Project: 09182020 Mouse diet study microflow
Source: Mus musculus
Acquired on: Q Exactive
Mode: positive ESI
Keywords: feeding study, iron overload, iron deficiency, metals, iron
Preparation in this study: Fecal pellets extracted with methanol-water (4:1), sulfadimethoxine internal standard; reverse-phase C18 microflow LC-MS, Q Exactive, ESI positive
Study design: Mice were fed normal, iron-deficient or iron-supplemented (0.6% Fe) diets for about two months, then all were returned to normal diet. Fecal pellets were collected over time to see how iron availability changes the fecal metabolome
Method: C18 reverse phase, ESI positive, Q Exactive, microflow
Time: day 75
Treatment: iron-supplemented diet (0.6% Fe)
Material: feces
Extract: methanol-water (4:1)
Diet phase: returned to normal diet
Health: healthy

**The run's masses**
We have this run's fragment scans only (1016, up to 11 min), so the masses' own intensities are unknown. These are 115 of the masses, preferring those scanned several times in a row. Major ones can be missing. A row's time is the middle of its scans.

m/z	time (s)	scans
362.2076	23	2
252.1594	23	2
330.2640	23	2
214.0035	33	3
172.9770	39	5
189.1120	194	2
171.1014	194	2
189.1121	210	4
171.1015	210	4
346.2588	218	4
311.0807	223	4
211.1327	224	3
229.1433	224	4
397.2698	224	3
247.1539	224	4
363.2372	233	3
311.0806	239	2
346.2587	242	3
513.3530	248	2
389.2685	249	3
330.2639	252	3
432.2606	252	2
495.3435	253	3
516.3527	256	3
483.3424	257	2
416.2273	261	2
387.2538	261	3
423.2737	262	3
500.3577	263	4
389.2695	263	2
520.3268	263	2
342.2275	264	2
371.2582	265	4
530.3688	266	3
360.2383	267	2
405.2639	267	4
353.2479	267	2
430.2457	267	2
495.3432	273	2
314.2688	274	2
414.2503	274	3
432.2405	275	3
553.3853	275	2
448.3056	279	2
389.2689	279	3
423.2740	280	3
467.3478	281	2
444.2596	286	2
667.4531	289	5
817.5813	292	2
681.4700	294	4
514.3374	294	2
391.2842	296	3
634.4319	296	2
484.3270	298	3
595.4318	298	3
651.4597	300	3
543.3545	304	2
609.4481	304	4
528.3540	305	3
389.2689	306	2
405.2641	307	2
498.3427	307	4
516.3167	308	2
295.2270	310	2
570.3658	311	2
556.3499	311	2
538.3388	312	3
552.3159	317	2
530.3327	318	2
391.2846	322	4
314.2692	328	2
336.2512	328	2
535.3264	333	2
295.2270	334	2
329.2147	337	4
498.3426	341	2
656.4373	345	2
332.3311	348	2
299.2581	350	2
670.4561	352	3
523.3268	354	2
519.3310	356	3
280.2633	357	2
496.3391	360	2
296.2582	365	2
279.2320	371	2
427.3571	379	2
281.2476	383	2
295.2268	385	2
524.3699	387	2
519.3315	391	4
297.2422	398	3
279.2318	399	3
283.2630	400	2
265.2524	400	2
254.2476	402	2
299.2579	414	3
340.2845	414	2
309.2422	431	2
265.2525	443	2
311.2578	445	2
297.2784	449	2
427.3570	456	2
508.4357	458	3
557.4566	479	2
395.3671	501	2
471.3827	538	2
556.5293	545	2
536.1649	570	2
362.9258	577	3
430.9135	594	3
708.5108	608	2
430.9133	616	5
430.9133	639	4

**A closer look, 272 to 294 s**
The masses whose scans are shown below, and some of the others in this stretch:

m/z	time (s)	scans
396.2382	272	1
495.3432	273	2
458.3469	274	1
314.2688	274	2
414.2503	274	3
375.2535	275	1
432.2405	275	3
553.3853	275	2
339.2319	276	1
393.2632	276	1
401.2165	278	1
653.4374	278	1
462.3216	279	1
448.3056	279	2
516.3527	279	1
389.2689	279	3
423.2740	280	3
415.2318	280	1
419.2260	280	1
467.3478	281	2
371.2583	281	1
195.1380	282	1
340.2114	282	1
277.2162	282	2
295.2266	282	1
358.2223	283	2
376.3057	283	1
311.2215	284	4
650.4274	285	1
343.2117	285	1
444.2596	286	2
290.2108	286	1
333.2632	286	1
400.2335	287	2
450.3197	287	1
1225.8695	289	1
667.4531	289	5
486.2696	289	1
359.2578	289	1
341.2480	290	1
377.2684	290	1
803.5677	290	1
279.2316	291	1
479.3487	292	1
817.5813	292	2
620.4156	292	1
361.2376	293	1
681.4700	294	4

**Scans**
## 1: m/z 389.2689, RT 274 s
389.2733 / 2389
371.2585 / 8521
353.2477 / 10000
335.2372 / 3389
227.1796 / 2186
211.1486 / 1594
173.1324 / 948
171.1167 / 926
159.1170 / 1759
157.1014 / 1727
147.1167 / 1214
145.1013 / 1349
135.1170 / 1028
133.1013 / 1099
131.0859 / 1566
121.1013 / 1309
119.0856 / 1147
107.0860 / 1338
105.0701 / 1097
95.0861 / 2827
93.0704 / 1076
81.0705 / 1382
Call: The ion is C24H37O4+. Estimated probability 1.00. Class: Steroids and steroid derivatives.
Annotated peaks: 389.2733 = C24H37O4+ precursor; 371.2585 = C24H35O3+ (loss of H2O); 353.2477 = C24H33O2+ (loss of 2 H2O); 335.2372 = C24H31O+ (loss of 3 H2O); 227.1796 = C17H23+; 211.1486 = C16H19+; 173.1324 = C13H17+; 171.1167 = C13H15+; 159.1170 = C12H15+; 157.1014 = C12H13+; 147.1167 = C11H15+; 145.1013 = C11H13+; 135.1170 = C10H15+; 131.0859 = C10H11+; 119.0856 = C9H11+; 107.0860 = C8H11+; 105.0701 = C8H9+; 95.0861 = C7H11+; 93.0704 = C7H9+; 81.0705 = C6H9+

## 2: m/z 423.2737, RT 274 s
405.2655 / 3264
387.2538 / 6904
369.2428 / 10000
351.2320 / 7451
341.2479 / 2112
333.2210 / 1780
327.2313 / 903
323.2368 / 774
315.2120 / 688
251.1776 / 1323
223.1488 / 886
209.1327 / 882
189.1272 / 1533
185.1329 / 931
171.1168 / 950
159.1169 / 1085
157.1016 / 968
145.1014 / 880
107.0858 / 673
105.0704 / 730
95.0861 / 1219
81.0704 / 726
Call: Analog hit: 3a-7,12-diketo-cholanic-acid | CC(CCC(=O)O)C1CCC2C3C(=O)CC4CC(O)CCC4(C)C3CC(=O)C12C | [M+H]+ | delta +18.0106 | +H2O. Ion formula C24H39O6+. Reads as water added: a hydrated form, or a less dehydrated ion of the same compound. The link is tentative.
Annotated peaks: 405.2655 = C24H37O5+ (loss of H2O); 387.2538 = C24H35O4+ (loss of 2 H2O); 369.2428 = C24H33O3+ (loss of 3 H2O); 351.2320 = C24H31O2+; 341.2479 = C23H33O2+; 323.2368 = C23H31O+; 223.1488 = C17H19+; 209.1327 = C16H17+; 189.1272 = C13H17O+; 185.1329 = C14H17+; 171.1168 = C13H15+; 159.1169 = C12H15+; 157.1016 = C12H13+; 145.1014 = C11H13+; 107.0858 = C8H11+; 105.0704 = C8H9+; 95.0861 = C7H11+

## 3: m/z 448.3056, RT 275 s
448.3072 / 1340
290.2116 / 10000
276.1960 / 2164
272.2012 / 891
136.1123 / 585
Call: The ion is C26H42NO5+. A better scan would help confirm this. Estimated probability 0.95.
Annotated peaks: 448.3072 = C26H42NO5+ precursor; 290.2116 = C18H28NO2+; 276.1960 = C17H26NO2+; 272.2012 = C18H26NO+; 136.1123 = C9H14N+

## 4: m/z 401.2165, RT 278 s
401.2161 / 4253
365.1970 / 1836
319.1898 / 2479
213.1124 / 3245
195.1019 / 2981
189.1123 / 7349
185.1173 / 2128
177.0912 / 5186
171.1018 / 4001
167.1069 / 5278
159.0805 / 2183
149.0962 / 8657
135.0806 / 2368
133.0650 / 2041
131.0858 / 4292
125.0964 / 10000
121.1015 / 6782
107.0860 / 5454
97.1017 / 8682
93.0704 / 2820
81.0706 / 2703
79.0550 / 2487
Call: The ion is C20H33O8+. Estimated probability 0.92.
Annotated peaks: 401.2161 = C20H33O8+ precursor; 365.1970 = C20H29O6+ (loss of 2 H2O); 213.1124 = C11H17O4+; 195.1019 = C11H15O3+; 189.1123 = C9H17O4+; 185.1173 = C10H17O3+; 177.0912 = C11H13O2+; 171.1018 = C9H15O3+; 167.1069 = C10H15O2+; 159.0805 = C11H11O+; 149.0962 = C10H13O+; 135.0806 = C9H11O+; 133.0650 = C9H9O+; 131.0858 = C10H11+; 125.0964 = C8H13O+; 107.0860 = C8H11+; 97.1017 = C7H13+; 93.0704 = C7H9+; 81.0706 = C6H9+; 79.0550 = C6H7+

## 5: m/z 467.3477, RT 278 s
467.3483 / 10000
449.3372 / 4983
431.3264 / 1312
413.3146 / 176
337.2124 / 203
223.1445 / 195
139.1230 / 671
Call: Best ion formula, uncertain: C26H47N2O5+. Estimated probability 0.52.
Annotated peaks: 467.3483 = C26H47N2O5+ precursor; 449.3372 = C26H45N2O4+ (loss of H2O); 337.2124 = C18H29N2O4+; 139.1230 = C8H15N2+

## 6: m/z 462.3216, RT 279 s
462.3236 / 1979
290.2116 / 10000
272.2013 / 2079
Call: Best ion formula, uncertain: C27H44NO5+. Estimated probability 0.60.
Annotated peaks: 462.3236 = C27H44NO5+ precursor; 290.2116 = C18H28NO2+; 272.2013 = C18H26NO+

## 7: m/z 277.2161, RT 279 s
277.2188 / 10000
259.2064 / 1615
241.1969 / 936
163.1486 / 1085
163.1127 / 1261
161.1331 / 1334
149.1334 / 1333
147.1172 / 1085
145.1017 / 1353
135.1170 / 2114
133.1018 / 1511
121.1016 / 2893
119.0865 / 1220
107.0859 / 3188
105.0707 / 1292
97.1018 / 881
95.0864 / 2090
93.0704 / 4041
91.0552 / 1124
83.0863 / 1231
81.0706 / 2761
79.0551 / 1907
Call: Tentative: FA 18:4 (C18H28O2, [M+H]+). (fatty acid).
Annotated peaks: 277.2188 = C18H29O2+ precursor; 259.2064 = C18H27O+ (loss of H2O); 163.1486 = C12H19+; 163.1127 = C11H15O+; 161.1331 = C12H17+; 149.1334 = C11H17+; 147.1172 = C11H15+; 145.1017 = C11H13+; 135.1170 = C10H15+; 119.0865 = C9H11+; 107.0859 = C8H11+; 105.0707 = C8H9+; 95.0864 = C7H11+; 93.0704 = C7H9+; 91.0552 = C7H7+; 83.0863 = C6H11+; 81.0706 = C6H9+; 79.0551 = C6H7+

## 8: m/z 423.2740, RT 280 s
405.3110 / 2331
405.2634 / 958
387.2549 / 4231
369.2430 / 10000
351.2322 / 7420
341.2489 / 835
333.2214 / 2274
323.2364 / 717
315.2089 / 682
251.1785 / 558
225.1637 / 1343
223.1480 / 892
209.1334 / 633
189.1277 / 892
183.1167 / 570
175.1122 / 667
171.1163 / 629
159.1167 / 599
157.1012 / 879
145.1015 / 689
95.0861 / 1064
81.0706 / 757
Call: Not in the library, but it fragments like a known compound (CC(CCC(=O)O)C1CCC2C3C(=O)C(O)C4CC(O)CCC4(C)C3CCC12C) offset by +15.9949 = +O. That gives C24H38O6 ([M+H]+). The formula is firmer than the structure.
Annotated peaks: 405.2634 = C24H37O5+ (loss of H2O); 387.2549 = C24H35O4+ (loss of 2 H2O); 369.2430 = C24H33O3+ (loss of 3 H2O); 351.2322 = C24H31O2+; 341.2489 = C23H33O2+; 333.2214 = C24H29O+; 225.1637 = C17H21+; 189.1277 = C13H17O+; 183.1167 = C14H15+; 175.1122 = C12H15O+; 159.1167 = C12H15+; 157.1012 = C12H13+; 145.1015 = C11H13+; 95.0861 = C7H11+; 81.0706 = C6H9+

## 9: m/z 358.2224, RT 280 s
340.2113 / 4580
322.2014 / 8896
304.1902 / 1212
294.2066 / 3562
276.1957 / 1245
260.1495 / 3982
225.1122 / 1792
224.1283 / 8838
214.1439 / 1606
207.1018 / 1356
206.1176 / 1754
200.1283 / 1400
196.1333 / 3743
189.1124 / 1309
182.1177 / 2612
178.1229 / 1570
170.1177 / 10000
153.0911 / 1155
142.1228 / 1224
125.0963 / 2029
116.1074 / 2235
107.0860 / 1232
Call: Ion C18H32NO6+, likely [M+H]+ of C18H31NO6; structure open. Estimated probability 0.89.
Annotated peaks: 322.2014 = C18H28NO4+ (loss of 2 H2O); 294.2066 = C17H28NO3+ (loss of CH2O2 + H2O); 276.1957 = C17H26NO2+; 260.1495 = C12H22NO5+ (loss of C6H10O); 225.1122 = C12H17O4+; 224.1283 = C12H18NO3+; 214.1439 = C11H20NO3+; 200.1283 = C10H18NO3+; 196.1333 = C11H18NO2+; 189.1124 = C9H17O4+; 182.1177 = C10H16NO2+; 178.1229 = C11H16NO+; 170.1177 = C9H16NO2+; 153.0911 = C9H13O2+; 142.1228 = C8H16NO+; 125.0963 = C8H13O+; 116.1074 = C6H14NO+; 107.0860 = C8H11+

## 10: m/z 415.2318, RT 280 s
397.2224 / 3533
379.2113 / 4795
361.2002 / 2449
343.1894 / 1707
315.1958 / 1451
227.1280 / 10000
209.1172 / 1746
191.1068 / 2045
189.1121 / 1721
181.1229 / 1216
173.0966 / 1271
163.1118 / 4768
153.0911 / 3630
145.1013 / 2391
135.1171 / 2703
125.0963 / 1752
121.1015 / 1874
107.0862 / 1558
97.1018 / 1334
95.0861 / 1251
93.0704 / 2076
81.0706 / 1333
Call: Best ion formula, uncertain: C21H35O8+. Estimated probability 0.69.
Annotated peaks: 397.2224 = C21H33O7+ (loss of H2O); 379.2113 = C21H31O6+ (loss of 2 H2O); 315.1958 = C20H27O3+; 227.1280 = C12H19O4+; 209.1172 = C12H17O3+; 191.1068 = C12H15O2+; 189.1121 = C9H17O4+; 181.1229 = C11H17O2+; 173.0966 = C12H13O+; 163.1118 = C11H15O+; 153.0911 = C9H13O2+; 145.1013 = C11H13+; 135.1171 = C10H15+; 125.0963 = C8H13O+; 107.0862 = C8H11+; 97.1018 = C7H13+; 95.0861 = C7H11+; 93.0704 = C7H9+; 81.0706 = C6H9+

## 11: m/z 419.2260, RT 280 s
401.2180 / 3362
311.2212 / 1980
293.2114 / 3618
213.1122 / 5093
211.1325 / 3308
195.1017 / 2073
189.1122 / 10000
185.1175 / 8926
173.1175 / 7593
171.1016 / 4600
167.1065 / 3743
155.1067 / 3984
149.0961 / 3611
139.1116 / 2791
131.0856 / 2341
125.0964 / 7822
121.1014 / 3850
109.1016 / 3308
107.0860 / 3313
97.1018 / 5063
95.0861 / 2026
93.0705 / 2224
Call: Best ion formula, uncertain: C20H35O9+. Another ion of the same compound would help confirm this. Estimated probability 0.66.
Annotated peaks: 401.2180 = C20H33O8+ (loss of H2O); 293.2114 = C18H29O3+; 213.1122 = C11H17O4+; 195.1017 = C11H15O3+; 189.1122 = C9H17O4+; 185.1175 = C10H17O3+; 173.1175 = C9H17O3+; 171.1016 = C9H15O3+; 167.1065 = C10H15O2+; 155.1067 = C9H15O2+; 149.0961 = C10H13O+; 139.1116 = C9H15O+; 131.0856 = C10H11+; 125.0964 = C8H13O+; 109.1016 = C8H13+; 107.0860 = C8H11+; 97.1018 = C7H13+; 95.0861 = C7H11+; 93.0705 = C7H9+

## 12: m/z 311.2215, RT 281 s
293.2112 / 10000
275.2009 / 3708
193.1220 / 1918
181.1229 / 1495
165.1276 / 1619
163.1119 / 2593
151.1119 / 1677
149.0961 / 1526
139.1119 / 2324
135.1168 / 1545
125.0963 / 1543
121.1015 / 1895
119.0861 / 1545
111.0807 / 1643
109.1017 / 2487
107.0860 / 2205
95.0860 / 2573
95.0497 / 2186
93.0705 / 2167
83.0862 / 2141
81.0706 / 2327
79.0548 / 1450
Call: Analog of FA 18:2;O; mass difference +13.9793, +O -H2. Likely C18H30O4, observed as [M+H]+. The link is tentative.
Annotated peaks: 293.2112 = C18H29O3+ (loss of H2O); 275.2009 = C18H27O2+ (loss of 2 H2O); 193.1220 = C12H17O2+; 181.1229 = C11H17O2+; 165.1276 = C11H17O+; 163.1119 = C11H15O+; 151.1119 = C10H15O+; 149.0961 = C10H13O+; 139.1119 = C9H15O+; 135.1168 = C10H15+; 119.0861 = C9H11+; 111.0807 = C7H11O+; 109.1017 = C8H13+; 107.0860 = C8H11+; 95.0860 = C7H11+; 95.0497 = C6H7O+; 93.0705 = C7H9+; 83.0862 = C6H11+; 81.0706 = C6H9+; 79.0548 = C6H7+

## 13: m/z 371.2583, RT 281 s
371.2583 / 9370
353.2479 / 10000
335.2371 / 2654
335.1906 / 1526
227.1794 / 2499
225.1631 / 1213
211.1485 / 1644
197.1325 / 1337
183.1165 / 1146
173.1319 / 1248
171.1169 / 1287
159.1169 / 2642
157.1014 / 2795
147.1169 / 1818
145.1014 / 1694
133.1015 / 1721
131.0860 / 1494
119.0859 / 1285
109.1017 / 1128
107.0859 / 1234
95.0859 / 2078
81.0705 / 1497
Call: The ion is C24H35O3+. Estimated probability 1.00. Class: Steroids and steroid derivatives.
Annotated peaks: 371.2583 = C24H35O3+ precursor; 353.2479 = C24H33O2+ (loss of H2O); 335.2371 = C24H31O+ (loss of 2 H2O); 227.1794 = C17H23+; 211.1485 = C16H19+; 197.1325 = C15H17+; 183.1165 = C14H15+; 171.1169 = C13H15+; 159.1169 = C12H15+; 157.1014 = C12H13+; 147.1169 = C11H15+; 145.1014 = C11H13+; 131.0860 = C10H11+; 119.0859 = C9H11+; 109.1017 = C8H13+; 107.0859 = C8H11+; 95.0859 = C7H11+; 81.0705 = C6H9+

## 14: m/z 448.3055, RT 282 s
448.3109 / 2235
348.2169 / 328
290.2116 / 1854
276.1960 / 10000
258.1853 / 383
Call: The ion is C26H42NO5+. Estimated probability 0.99.
Annotated peaks: 448.3109 = C26H42NO5+ precursor; 290.2116 = C18H28NO2+; 276.1960 = C17H26NO2+

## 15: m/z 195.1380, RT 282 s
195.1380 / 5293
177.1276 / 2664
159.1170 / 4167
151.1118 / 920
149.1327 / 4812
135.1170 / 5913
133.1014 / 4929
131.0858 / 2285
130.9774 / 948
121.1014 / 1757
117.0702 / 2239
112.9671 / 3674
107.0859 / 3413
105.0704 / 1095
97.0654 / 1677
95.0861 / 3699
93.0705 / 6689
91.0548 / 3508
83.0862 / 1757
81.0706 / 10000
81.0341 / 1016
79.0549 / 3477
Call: The ion is C12H19O2+. Estimated probability 1.00.
Annotated peaks: 195.1380 = C12H19O2+ precursor; 177.1276 = C12H17O+ (loss of H2O); 159.1170 = C12H15+ (loss of 2 H2O); 151.1118 = C10H15O+ (loss of C2H4O); 149.1327 = C11H17+ (loss of CH2O2); 135.1170 = C10H15+ (loss of C2H4O2); 131.0858 = C10H11+; 117.0702 = C9H9+; 107.0859 = C8H11+ (loss of C4H8O2); 105.0704 = C8H9+ (loss of C4H10O2); 97.0654 = C6H9O+ (loss of C6H10O); 95.0861 = C7H11+; 93.0705 = C7H9+; 91.0548 = C7H7+; 83.0862 = C6H11+; 81.0706 = C6H9+; 81.0341 = C5H5O+; 79.0549 = C6H7+

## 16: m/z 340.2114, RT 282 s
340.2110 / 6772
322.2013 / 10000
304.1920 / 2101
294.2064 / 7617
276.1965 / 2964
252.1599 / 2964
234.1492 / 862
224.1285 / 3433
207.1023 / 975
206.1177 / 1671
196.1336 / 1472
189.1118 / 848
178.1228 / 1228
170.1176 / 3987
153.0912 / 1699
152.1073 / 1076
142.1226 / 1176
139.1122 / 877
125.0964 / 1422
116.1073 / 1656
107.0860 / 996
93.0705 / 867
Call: Comes out with scan 9, and together they fit one molecule, C18H31NO6, as [M+H]+ there and [M+H-H2O]+ here. So this ion is probably C18H30NO5+.
Annotated peaks: 340.2110 = C18H30NO5+ precursor; 322.2013 = C18H28NO4+ (loss of H2O); 304.1920 = C18H26NO3+ (loss of 2 H2O); 294.2064 = C17H28NO3+ (loss of CH2O2); 276.1965 = C17H26NO2+ (loss of CH2O2 + H2O); 252.1599 = C14H22NO3+ (loss of C4H8O2); 234.1492 = C14H20NO2+; 224.1285 = C12H18NO3+; 207.1023 = C12H15O3+; 206.1177 = C12H16NO2+; 196.1336 = C11H18NO2+; 189.1118 = C9H17O4+; 178.1228 = C11H16NO+; 170.1176 = C9H16NO2+; 153.0912 = C9H13O2+; 152.1073 = C9H14NO+; 142.1226 = C8H16NO+; 139.1122 = C9H15O+; 125.0964 = C8H13O+; 116.1073 = C6H14NO+; 107.0860 = C8H11+; 93.0705 = C7H9+

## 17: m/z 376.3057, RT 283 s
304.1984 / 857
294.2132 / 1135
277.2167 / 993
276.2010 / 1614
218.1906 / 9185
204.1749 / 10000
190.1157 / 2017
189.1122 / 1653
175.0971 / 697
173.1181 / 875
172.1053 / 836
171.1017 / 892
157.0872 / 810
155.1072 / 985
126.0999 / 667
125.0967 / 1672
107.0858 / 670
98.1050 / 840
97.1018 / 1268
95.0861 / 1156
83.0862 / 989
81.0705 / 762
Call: Best ion formula, uncertain: C20H42NO5+. This spectrum alone may not be enough to confirm it. Estimated probability 0.68.
Chance of each structure for C20H41NO5 [M+H]+: CCCCCCCCCCCCCCC(O)C(O)C(CO)NCC(=O)O (in silico), p=0.11; other, p=0.89
Annotated peaks: 277.2167 = C18H29O2+; 204.1749 = C14H22N+; 189.1122 = C9H17O4+; 175.0971 = C8H15O4+; 173.1181 = C9H17O3+; 171.1017 = C9H15O3+; 157.0872 = C8H13O3+; 155.1072 = C9H15O2+; 125.0967 = C8H13O+; 107.0858 = C8H11+; 97.1018 = C7H13+; 95.0861 = C7H11+; 83.0862 = C6H11+; 81.0705 = C6H9+

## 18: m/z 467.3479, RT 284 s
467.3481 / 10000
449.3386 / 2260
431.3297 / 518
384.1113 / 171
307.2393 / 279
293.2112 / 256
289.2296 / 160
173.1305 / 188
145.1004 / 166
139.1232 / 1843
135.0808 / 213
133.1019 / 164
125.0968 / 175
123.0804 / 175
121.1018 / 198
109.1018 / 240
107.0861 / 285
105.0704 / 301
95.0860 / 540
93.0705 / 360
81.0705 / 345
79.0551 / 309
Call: Best ion formula, uncertain: C26H47N2O5+. Another ion of the same compound would help confirm this. Estimated probability 0.55.
Annotated peaks: 467.3481 = C26H47N2O5+ precursor; 449.3386 = C26H45N2O4+ (loss of H2O); 307.2393 = C18H31N2O2+; 293.2112 = C18H29O3+; 139.1232 = C8H15N2+; 135.0808 = C9H11O+; 125.0968 = C8H13O+; 123.0804 = C8H11O+; 109.1018 = C8H13+; 107.0861 = C8H11+; 105.0704 = C8H9+; 95.0860 = C7H11+; 93.0705 = C7H9+; 81.0705 = C6H9+; 79.0551 = C6H7+

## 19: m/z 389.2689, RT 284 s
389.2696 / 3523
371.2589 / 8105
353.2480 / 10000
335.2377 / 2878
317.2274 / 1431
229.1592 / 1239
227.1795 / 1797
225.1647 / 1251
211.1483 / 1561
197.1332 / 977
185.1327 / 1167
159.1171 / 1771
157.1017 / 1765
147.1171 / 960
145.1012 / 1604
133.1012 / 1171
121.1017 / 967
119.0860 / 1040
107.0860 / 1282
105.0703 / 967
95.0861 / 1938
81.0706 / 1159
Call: The ion is C24H37O4+. Estimated probability 1.00. Class: Steroids and steroid derivatives.
Annotated peaks: 389.2696 = C24H37O4+ precursor; 371.2589 = C24H35O3+ (loss of H2O); 353.2480 = C24H33O2+ (loss of 2 H2O); 335.2377 = C24H31O+ (loss of 3 H2O); 317.2274 = C24H29+; 229.1592 = C16H21O+; 227.1795 = C17H23+; 225.1647 = C17H21+; 211.1483 = C16H19+; 197.1332 = C15H17+; 185.1327 = C14H17+; 159.1171 = C12H15+; 157.1017 = C12H13+; 147.1171 = C11H15+; 145.1012 = C11H13+; 119.0860 = C9H11+; 107.0860 = C8H11+; 105.0703 = C8H9+; 95.0861 = C7H11+; 81.0706 = C6H9+

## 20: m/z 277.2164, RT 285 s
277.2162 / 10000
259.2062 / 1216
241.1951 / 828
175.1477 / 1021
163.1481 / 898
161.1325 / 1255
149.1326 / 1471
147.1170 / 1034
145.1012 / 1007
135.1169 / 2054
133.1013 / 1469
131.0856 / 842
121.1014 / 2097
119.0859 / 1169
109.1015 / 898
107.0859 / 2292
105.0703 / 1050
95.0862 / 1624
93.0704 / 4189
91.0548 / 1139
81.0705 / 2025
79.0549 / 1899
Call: The ion is C18H29O2+. Estimated probability 1.00.
Annotated peaks: 277.2162 = C18H29O2+ precursor; 259.2062 = C18H27O+ (loss of H2O); 241.1951 = C18H25+ (loss of 2 H2O); 175.1477 = C13H19+; 163.1481 = C12H19+; 161.1325 = C12H17+; 149.1326 = C11H17+; 147.1170 = C11H15+; 145.1012 = C11H13+; 135.1169 = C10H15+; 131.0856 = C10H11+; 119.0859 = C9H11+; 109.1015 = C8H13+; 107.0859 = C8H11+; 105.0703 = C8H9+; 95.0862 = C7H11+; 93.0704 = C7H9+; 91.0548 = C7H7+; 81.0705 = C6H9+; 79.0549 = C6H7+

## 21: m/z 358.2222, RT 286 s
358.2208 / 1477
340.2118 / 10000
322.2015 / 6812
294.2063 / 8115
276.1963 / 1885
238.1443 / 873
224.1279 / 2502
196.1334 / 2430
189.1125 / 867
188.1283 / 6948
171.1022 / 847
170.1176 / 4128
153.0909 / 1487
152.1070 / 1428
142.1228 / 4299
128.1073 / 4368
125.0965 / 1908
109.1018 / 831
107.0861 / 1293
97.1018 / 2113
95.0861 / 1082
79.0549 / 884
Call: The ion is C18H32NO6+. Estimated probability 0.99.
Annotated peaks: 358.2208 = C18H32NO6+ precursor; 340.2118 = C18H30NO5+ (loss of H2O); 322.2015 = C18H28NO4+ (loss of 2 H2O); 294.2063 = C17H28NO3+ (loss of CH2O2 + H2O); 276.1963 = C17H26NO2+; 238.1443 = C13H20NO3+; 224.1279 = C12H18NO3+; 196.1334 = C11H18NO2+; 189.1125 = C9H17O4+; 188.1283 = C9H18NO3+; 171.1022 = C9H15O3+; 170.1176 = C9H16NO2+; 153.0909 = C9H13O2+; 152.1070 = C9H14NO+; 142.1228 = C8H16NO+; 128.1073 = C7H14NO+; 125.0965 = C8H13O+; 109.1018 = C8H13+; 107.0861 = C8H11+; 97.1018 = C7H13+; 95.0861 = C7H11+; 79.0549 = C6H7+

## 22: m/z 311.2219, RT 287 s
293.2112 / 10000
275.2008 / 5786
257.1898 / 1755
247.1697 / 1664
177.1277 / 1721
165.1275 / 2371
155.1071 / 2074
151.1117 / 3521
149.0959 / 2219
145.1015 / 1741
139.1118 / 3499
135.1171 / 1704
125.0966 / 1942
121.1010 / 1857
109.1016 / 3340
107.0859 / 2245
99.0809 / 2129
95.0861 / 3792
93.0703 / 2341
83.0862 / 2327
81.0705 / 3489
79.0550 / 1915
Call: The ion is C18H31O4+. Estimated probability 1.00. Class: Fatty Acyls.
Annotated peaks: 293.2112 = C18H29O3+ (loss of H2O); 275.2008 = C18H27O2+ (loss of 2 H2O); 257.1898 = C18H25O+ (loss of 3 H2O); 247.1697 = C16H23O2+; 177.1277 = C12H17O+; 165.1275 = C11H17O+; 155.1071 = C9H15O2+; 151.1117 = C10H15O+; 149.0959 = C10H13O+; 145.1015 = C11H13+; 139.1118 = C9H15O+; 135.1171 = C10H15+; 125.0966 = C8H13O+; 109.1016 = C8H13+; 107.0859 = C8H11+; 99.0809 = C6H11O+; 95.0861 = C7H11+; 93.0703 = C7H9+; 83.0862 = C6H11+; 81.0705 = C6H9+; 79.0550 = C6H7+

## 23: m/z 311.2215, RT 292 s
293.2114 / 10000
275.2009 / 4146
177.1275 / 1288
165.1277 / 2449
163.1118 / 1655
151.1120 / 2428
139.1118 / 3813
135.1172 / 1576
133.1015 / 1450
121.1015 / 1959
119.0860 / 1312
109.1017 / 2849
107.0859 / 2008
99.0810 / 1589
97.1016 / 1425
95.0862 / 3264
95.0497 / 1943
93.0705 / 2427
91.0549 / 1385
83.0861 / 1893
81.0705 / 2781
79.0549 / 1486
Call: The ion is C18H31O4+. Estimated probability 1.00.
Annotated peaks: 293.2114 = C18H29O3+ (loss of H2O); 275.2009 = C18H27O2+ (loss of 2 H2O); 177.1275 = C12H17O+; 165.1277 = C11H17O+; 163.1118 = C11H15O+; 151.1120 = C10H15O+; 139.1118 = C9H15O+; 135.1172 = C10H15+; 119.0860 = C9H11+; 109.1017 = C8H13+; 107.0859 = C8H11+; 99.0810 = C6H11O+; 97.1016 = C7H13+; 95.0862 = C7H11+; 95.0497 = C6H7O+; 93.0705 = C7H9+; 91.0549 = C7H7+; 83.0861 = C6H11+; 81.0705 = C6H9+; 79.0549 = C6H7+

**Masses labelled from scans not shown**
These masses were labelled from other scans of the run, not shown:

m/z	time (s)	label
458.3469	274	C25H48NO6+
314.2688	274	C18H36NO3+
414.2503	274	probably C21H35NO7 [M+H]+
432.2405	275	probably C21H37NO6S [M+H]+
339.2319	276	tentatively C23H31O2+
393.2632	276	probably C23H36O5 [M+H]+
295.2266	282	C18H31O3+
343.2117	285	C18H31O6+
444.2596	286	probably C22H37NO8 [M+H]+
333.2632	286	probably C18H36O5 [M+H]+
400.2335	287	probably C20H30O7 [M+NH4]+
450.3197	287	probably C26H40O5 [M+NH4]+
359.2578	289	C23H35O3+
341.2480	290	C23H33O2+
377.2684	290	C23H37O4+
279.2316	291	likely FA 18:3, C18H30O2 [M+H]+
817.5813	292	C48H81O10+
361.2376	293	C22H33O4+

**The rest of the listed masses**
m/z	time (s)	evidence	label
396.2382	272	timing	probably [M+H-H2O]+ of the molecule that gives 414.2503 (C21H35NO7)
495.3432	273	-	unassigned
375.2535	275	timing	probably [M+H-H2O]+ of the molecule that gives 393.2632 (C23H36O5)
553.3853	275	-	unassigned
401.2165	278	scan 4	C20H33O8+
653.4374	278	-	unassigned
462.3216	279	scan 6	tentatively C27H44NO5+
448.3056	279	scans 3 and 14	probably C26H42NO5+
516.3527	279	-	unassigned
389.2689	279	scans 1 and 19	C24H37O4+
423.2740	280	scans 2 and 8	probably C24H38O6 [M+H]+
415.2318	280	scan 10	tentatively C21H35O8+
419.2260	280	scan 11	tentatively C20H35O9+
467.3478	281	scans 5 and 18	tentatively C26H47N2O5+
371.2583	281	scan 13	C24H35O3+
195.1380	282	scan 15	C12H19O2+
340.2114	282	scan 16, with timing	probably [M+H-H2O]+ of the molecule that gives 358.2223 (C18H31NO6)
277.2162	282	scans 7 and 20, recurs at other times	tentatively FA 18:4 or an isomer, C18H28O2 [M+H]+ (perhaps background, or a peak's tail)
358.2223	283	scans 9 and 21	probably C18H31NO6 [M+H]+
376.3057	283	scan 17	tentatively C20H42NO5+
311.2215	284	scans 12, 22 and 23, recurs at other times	probably C18H30O4 [M+H]+ (perhaps background, or a peak's tail)
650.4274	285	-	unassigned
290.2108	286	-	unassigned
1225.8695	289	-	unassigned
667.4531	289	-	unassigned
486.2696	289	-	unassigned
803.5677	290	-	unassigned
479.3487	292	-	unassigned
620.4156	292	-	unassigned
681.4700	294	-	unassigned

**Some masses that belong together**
- At 274 s, 2 masses probably come from one molecule, C21H35NO7: 414.2503 [M+H]+ and 396.2382 [M+H-H2O]+.
- At 276 s, 2 masses probably come from one molecule, C23H36O5: 393.2632 [M+H]+ and 375.2535 [M+H-H2O]+.
- At 283 s, 2 masses probably come from one molecule, C18H31NO6: 358.2223 [M+H]+ and 340.2114 [M+H-H2O]+.